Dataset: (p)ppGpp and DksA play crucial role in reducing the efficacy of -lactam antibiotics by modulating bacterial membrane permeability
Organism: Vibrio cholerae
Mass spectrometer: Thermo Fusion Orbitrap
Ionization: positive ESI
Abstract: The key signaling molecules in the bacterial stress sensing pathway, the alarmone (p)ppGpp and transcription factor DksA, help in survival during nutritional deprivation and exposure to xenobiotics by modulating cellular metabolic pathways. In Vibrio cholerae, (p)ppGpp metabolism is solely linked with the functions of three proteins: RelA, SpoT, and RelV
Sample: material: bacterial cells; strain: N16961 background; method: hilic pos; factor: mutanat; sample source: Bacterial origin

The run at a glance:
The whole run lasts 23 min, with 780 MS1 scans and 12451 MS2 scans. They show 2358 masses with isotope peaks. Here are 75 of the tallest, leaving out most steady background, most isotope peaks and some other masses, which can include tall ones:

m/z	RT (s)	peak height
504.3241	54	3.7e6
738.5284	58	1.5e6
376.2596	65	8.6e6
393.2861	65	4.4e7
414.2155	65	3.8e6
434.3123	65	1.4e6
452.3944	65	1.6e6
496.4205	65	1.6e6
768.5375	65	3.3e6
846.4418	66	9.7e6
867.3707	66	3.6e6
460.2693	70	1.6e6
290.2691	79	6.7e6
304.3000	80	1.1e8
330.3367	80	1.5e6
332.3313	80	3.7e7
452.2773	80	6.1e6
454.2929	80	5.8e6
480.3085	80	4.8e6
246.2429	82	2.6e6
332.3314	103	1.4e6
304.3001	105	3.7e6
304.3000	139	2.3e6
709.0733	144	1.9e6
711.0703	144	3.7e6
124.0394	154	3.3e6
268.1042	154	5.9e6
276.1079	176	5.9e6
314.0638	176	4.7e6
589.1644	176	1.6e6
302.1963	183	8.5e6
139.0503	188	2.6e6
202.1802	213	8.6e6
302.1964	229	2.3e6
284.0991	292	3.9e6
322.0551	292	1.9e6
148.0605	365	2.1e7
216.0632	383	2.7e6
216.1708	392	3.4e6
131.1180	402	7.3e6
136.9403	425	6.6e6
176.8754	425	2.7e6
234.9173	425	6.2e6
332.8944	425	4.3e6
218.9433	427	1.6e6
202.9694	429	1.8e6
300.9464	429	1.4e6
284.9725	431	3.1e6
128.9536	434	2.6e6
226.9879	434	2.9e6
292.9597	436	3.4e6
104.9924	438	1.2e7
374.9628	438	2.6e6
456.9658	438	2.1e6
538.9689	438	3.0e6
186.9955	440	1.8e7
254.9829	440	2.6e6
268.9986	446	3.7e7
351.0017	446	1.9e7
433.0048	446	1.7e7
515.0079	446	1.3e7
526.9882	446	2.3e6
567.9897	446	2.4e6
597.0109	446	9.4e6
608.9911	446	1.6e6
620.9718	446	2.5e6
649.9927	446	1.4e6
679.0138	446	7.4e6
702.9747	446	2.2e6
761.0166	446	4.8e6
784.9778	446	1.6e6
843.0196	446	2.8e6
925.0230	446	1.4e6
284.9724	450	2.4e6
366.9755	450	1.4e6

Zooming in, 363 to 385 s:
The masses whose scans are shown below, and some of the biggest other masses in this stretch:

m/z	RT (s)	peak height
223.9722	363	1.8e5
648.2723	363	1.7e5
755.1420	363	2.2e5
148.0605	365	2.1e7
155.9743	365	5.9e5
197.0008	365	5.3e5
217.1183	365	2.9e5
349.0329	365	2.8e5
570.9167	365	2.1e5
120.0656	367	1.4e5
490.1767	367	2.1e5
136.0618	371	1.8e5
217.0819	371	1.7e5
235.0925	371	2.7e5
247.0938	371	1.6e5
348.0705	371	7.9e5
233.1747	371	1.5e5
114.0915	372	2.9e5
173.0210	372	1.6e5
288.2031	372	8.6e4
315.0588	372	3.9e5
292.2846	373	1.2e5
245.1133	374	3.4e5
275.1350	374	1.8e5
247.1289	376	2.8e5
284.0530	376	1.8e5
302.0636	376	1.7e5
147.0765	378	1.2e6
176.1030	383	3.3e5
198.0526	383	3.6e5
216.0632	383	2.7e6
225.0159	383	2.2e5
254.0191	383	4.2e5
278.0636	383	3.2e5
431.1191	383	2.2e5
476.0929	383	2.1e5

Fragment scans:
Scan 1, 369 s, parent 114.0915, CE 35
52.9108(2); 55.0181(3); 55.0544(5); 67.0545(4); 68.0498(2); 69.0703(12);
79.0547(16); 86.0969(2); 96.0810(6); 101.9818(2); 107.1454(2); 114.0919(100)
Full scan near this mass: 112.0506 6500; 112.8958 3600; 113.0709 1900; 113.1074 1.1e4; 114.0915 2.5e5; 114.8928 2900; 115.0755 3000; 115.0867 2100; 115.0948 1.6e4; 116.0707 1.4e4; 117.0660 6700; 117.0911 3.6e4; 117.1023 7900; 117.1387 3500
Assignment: Ion formula C6H12NO+; adduct and structure open. Confidence 1.00.
Peak formulas, by exact mass: 55.0181 C3H3O+ loss of C3H9N; 55.0544 C4H7+ loss of C2H5NO; 67.0545 C5H7+ loss of CH5NO; 68.0498 C4H6N+ loss of C2H6O; 69.0703 C5H9+ loss of CH3NO; 79.0547 C6H7+ loss of H2O + NH3; 86.0969 C5H12N+ loss of CO; 96.0810 C6H10N+ loss of H2O; 114.0919 precursor

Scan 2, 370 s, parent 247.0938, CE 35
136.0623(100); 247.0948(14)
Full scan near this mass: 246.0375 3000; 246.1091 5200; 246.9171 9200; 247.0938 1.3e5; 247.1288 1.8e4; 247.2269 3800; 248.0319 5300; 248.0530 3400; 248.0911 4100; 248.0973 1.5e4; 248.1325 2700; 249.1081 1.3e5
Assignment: Ion formula C10H11N6O2+; adduct and structure open. Confidence 0.95.
Peak formulas, by exact mass: 136.0623 C5H6N5+; 247.0948 precursor
Chance of each structure for C10H10N6O2 [M+H]+: Nc1ncnc2c1ncn2C1CCC(=O)NC1=O (in silico) 9%; O=C1CCC(C(=O)Nc2ncnc3nc[nH]c23)N1 (in silico) 6%; none of these 85%

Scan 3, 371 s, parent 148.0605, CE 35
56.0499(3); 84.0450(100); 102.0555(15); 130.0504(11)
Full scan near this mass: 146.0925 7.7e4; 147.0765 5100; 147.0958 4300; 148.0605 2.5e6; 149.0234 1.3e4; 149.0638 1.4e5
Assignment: glutamic acid, C5H9NO4, [M+H]+, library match (level 2). SMILES NC(CCC(=O)O)C(=O)O.
Peak formulas, by exact mass: 56.0499 C3H6N+ loss of C2H4O4; 84.0450 C4H6NO+ loss of CH2O2 + H2O; 102.0555 C4H8NO2+ loss of CH2O2; 130.0504 C5H8NO3+ loss of H2O

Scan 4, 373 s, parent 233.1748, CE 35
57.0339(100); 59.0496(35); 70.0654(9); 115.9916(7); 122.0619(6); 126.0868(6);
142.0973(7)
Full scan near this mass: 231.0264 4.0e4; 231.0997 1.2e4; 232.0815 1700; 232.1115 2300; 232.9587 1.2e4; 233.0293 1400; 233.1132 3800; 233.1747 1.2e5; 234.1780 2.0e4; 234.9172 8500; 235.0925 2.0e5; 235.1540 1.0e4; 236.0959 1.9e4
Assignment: Ion formula C12H25O4+; adduct and structure open. Confidence 0.99.
Peak formulas, by exact mass: 57.0339 C3H5O+; 59.0496 C3H7O+
Chance of each structure: C=CCOCC(C)OCC(C)OCC(C)O as [M+H]+ 15%; Tetrapropylene glycol, CC(O)COC(C)COC(C)COC(C)CO as [M+H-H2O]+ 5%; none of these 80%

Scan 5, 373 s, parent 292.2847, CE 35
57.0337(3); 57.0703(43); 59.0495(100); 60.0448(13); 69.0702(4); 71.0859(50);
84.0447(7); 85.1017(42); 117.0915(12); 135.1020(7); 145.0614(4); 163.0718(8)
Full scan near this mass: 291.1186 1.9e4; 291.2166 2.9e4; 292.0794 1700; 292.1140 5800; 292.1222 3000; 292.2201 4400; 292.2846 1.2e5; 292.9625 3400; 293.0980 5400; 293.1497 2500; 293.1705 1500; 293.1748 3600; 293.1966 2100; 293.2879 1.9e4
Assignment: Likely formula C16H34O3 ([M+NH4]+, ion C16H38NO3+). Confidence 0.95.
Peak formulas, by exact mass: 57.0703 C4H9+; 59.0495 C3H7O+; 71.0859 C5H11+; 85.1017 C6H13+; 117.0915 C6H13O2+; 135.1020 C6H15O3+

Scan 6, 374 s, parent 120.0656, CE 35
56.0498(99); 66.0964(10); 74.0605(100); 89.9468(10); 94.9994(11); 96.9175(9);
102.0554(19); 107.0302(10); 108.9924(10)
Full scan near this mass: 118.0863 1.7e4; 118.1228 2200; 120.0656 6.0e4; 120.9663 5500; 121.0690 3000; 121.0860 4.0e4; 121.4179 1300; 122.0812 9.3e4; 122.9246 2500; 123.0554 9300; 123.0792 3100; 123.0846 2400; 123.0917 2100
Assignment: Likely formula C4H9NO3 ([M+H]+, ion C4H10NO3+). Confidence 0.97. Class: Carboxylic acids and derivatives.
Peak formulas, by exact mass: 56.0498 C3H6N+ loss of CH2O2 + H2O; 74.0605 C3H8NO+ loss of CH2O2; 102.0554 C4H8NO2+ loss of H2O
Chance of each structure for C4H9NO3 [M+H]+: threonine, CC(O)C(N)C(=O)O 16%; none of these 84%

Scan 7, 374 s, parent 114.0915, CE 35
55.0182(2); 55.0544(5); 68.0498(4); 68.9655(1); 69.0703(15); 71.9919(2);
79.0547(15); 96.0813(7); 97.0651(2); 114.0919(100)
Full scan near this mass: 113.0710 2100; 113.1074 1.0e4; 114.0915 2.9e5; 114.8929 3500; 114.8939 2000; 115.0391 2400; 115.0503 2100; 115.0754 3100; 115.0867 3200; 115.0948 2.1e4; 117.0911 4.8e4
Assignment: Ion formula C6H12NO+; adduct and structure open. Confidence 1.00.
Peak formulas, by exact mass: 55.0182 C3H3O+ loss of C3H9N; 55.0544 C4H7+ loss of C2H5NO; 68.0498 C4H6N+ loss of C2H6O; 69.0703 C5H9+ loss of CH3NO; 79.0547 C6H7+ loss of H2O + NH3; 96.0813 C6H10N+ loss of H2O; 97.0651 C6H9O+ loss of NH3; 114.0919 precursor

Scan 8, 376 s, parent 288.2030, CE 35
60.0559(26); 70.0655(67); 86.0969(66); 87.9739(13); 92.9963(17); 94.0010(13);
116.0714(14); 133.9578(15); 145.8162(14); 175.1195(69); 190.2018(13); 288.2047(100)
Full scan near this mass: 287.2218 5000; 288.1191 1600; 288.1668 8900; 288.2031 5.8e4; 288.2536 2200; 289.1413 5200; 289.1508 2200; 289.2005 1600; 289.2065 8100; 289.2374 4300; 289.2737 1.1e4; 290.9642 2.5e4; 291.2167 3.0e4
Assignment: Likely formula C12H25N5O3 ([M+H]+, ion C12H26N5O3+). Confidence 0.95.
Peak formulas, by exact mass: 70.0655 C4H8N+; 86.0969 C5H12N+; 116.0714 C5H10NO2+; 175.1195 C6H15N4O2+; 288.2047 precursor

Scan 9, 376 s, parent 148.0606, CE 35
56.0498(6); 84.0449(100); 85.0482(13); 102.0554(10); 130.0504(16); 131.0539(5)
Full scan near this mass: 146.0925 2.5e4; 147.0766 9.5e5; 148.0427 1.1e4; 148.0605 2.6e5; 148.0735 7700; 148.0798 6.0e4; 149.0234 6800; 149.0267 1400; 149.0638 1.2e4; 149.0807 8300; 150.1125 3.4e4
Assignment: [M+H]+, C5H9NO4, NC(CCC(=O)O)C(=O)O, glutamic acid [level 2].
Peak formulas, by exact mass: 56.0498 C3H6N+ loss of C2H4O4; 84.0449 C4H6NO+ loss of CH2O2 + H2O; 102.0554 C4H8NO2+ loss of CH2O2; 130.0504 C5H8NO3+ loss of H2O

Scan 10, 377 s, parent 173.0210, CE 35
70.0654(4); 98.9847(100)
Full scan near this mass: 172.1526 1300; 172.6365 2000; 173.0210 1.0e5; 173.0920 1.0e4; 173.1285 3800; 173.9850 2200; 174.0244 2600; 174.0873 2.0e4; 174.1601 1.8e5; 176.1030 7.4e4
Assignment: Ion formula C3H10O6P+; adduct and structure open. Confidence 1.00.
Peak formulas, by exact mass: 98.9847 H4O4P+ loss of C3H6O2
Chance of each structure for C3H9O6P [M+H]+: Glycerol 3-phosphate, O=P(O)(O)OCC(O)CO 15%; 1,1-dihydroxypropan-2-yl dihydrogen phosphate, CC(OP(=O)(O)O)C(O)O 9%; Glycerol 2-phosphate, O=P(O)(O)OC(CO)CO 5%; 1,3-dihydroxypropyl dihydrogen phosphate, O=P(O)(O)OC(O)CCO 4%; none of these 67%

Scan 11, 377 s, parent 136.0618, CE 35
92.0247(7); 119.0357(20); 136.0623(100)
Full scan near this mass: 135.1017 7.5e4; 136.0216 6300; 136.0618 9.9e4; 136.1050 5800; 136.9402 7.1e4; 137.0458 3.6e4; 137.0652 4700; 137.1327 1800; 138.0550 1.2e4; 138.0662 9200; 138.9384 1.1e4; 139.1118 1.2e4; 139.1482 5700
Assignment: Elutes with scan 2, whose fragments include this mass, so it may be a piece formed before the scan. From this scan alone: Ion formula C5H6N5+; adduct and structure open. Confidence 1.00.
Peak formulas, by exact mass: 92.0247 C4H2N3+ loss of CH4N2; 119.0357 C5H3N4+ loss of NH3; 136.0623 precursor

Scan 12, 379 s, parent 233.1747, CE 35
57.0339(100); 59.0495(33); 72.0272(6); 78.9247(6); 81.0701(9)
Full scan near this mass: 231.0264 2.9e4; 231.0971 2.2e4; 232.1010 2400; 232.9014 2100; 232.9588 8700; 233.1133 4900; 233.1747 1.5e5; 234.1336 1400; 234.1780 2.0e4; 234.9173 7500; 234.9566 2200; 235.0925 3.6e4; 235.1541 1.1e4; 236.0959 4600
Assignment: Ion formula C12H25O4+; adduct and structure open. Confidence 0.98.
Peak formulas, by exact mass: 57.0339 C3H5O+; 59.0495 C3H7O+; 81.0701 C6H9+
Chance of each structure: C=CCOCC(C)OCC(C)OCC(C)O as [M+H]+ 5%; Tetrapropylene glycol, CC(O)COC(C)COC(C)COC(C)CO as [M+H-H2O]+ 5%; none of these 90%

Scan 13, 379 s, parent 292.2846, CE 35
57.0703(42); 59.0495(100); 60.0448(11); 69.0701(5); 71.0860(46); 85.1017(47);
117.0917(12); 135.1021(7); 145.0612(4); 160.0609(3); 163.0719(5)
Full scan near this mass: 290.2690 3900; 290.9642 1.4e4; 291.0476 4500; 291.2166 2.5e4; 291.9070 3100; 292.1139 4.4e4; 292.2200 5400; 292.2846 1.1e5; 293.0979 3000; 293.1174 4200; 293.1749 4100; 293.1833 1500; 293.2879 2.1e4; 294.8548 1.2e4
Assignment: Likely formula C16H34O3 ([M+NH4]+, ion C16H38NO3+). Confidence 0.95.
Peak formulas, by exact mass: 57.0703 C4H9+; 59.0495 C3H7O+; 69.0701 C5H9+; 71.0860 C5H11+; 85.1017 C6H13+; 117.0917 C6H13O2+; 135.1021 C6H15O3+

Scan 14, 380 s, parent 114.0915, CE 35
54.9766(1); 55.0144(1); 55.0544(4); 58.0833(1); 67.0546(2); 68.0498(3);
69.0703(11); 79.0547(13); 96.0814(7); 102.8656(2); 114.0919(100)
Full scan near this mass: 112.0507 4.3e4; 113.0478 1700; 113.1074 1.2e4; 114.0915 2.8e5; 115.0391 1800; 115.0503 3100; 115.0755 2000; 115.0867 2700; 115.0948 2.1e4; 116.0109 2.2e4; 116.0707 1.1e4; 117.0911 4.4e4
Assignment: Ion formula C6H12NO+; adduct and structure open. Confidence 1.00.
Peak formulas, by exact mass: 55.0544 C4H7+ loss of C2H5NO; 67.0546 C5H7+ loss of CH5NO; 68.0498 C4H6N+ loss of C2H6O; 69.0703 C5H9+ loss of CH3NO; 79.0547 C6H7+ loss of H2O + NH3; 96.0814 C6H10N+ loss of H2O; 114.0919 precursor

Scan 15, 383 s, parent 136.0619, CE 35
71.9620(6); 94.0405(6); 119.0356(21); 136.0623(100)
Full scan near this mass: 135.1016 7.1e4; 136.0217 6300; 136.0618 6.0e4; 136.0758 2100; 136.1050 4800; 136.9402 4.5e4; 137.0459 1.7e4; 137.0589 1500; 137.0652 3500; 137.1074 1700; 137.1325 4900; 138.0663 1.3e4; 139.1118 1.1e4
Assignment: This mass peaks at the same time as that of scan 2, which has this ion among its fragments, so it may be a piece broken off in the ion source. Without that clue: Ion formula C5H6N5+; adduct and structure open. Possibly formed in the source. Confidence 1.00.
Peak formulas, by exact mass: 94.0405 C4H4N3+ loss of CH2N2; 119.0356 C5H3N4+ loss of NH3; 136.0623 precursor

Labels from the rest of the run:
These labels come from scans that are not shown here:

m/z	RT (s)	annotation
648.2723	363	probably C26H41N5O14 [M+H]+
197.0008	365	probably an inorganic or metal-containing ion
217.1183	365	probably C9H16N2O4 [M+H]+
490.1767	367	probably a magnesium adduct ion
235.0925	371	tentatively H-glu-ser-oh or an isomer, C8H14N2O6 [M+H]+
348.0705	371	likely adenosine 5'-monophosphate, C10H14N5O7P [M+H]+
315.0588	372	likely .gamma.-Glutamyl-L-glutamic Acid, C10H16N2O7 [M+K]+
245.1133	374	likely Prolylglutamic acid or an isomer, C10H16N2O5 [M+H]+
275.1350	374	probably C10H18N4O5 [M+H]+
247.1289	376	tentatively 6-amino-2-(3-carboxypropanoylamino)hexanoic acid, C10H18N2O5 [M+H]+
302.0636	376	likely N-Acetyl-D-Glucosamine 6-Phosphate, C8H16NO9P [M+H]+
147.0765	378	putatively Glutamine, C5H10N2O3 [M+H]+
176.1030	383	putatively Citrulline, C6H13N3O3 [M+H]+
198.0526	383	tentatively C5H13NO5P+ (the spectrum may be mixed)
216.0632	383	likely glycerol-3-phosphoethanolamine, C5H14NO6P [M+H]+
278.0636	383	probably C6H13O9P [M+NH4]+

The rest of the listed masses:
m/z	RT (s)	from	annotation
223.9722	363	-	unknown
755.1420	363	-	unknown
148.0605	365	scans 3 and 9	putatively glutamic acid, C5H9NO4 [M+H]+
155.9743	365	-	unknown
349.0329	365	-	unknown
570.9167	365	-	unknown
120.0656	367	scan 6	probably C4H9NO3 [M+H]+
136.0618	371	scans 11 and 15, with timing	C5H6N5+, probably an in-source fragment of the molecule that gives 247.0938 (C10H11N6O2+)
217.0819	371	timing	probably [M+H-H2O]+ of the molecule that gives 235.0925 (tentatively H-glu-ser-oh or an isomer)
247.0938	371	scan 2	C10H11N6O2+
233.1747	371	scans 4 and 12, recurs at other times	C12H25O4+ (perhaps background, or a peak's tail)
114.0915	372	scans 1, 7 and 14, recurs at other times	C6H12NO+ (perhaps background, or a peak's tail)
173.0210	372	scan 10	C3H10O6P+
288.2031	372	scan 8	probably C12H25N5O3 [M+H]+
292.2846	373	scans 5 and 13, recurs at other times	probably C16H34O3 [M+NH4]+ (perhaps background, or a peak's tail)
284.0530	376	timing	probably [M+H-H2O]+ of the molecule that gives 302.0636 (likely N-Acetyl-D-Glucosamine 6-Phosphate)
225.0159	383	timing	probably [M+H-2H2O]+ of the molecule that gives 278.0636 (C6H13O9P)
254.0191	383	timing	probably [M+K]+ of the molecule that gives 216.0632 (likely glycerol-3-phosphoethanolamine)
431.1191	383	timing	probably [2M+H]+ of the molecule that gives 216.0632 (likely glycerol-3-phosphoethanolamine)
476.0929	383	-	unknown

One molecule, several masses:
- At 371 s, 2 masses probably come from one molecule, tentatively H-glu-ser-oh or an isomer (C8H14N2O6): 235.0925 [M+H]+ and 217.0819 [M+H-H2O]+.
- At 376 s, 2 masses probably come from one molecule, likely N-Acetyl-D-Glucosamine 6-Phosphate (C8H16NO9P): 302.0636 [M+H]+ and 284.0530 [M+H-H2O]+.
- At 383 s, 3 masses probably come from one molecule, likely glycerol-3-phosphoethanolamine (C5H14NO6P): 216.0632 [M+H]+, 254.0191 [M+K]+ and 431.1191 [2M+H]+.
- At 383 s, 2 masses probably come from one molecule, C6H13O9P: 278.0636 [M+NH4]+ and 225.0159 [M+H-2H2O]+.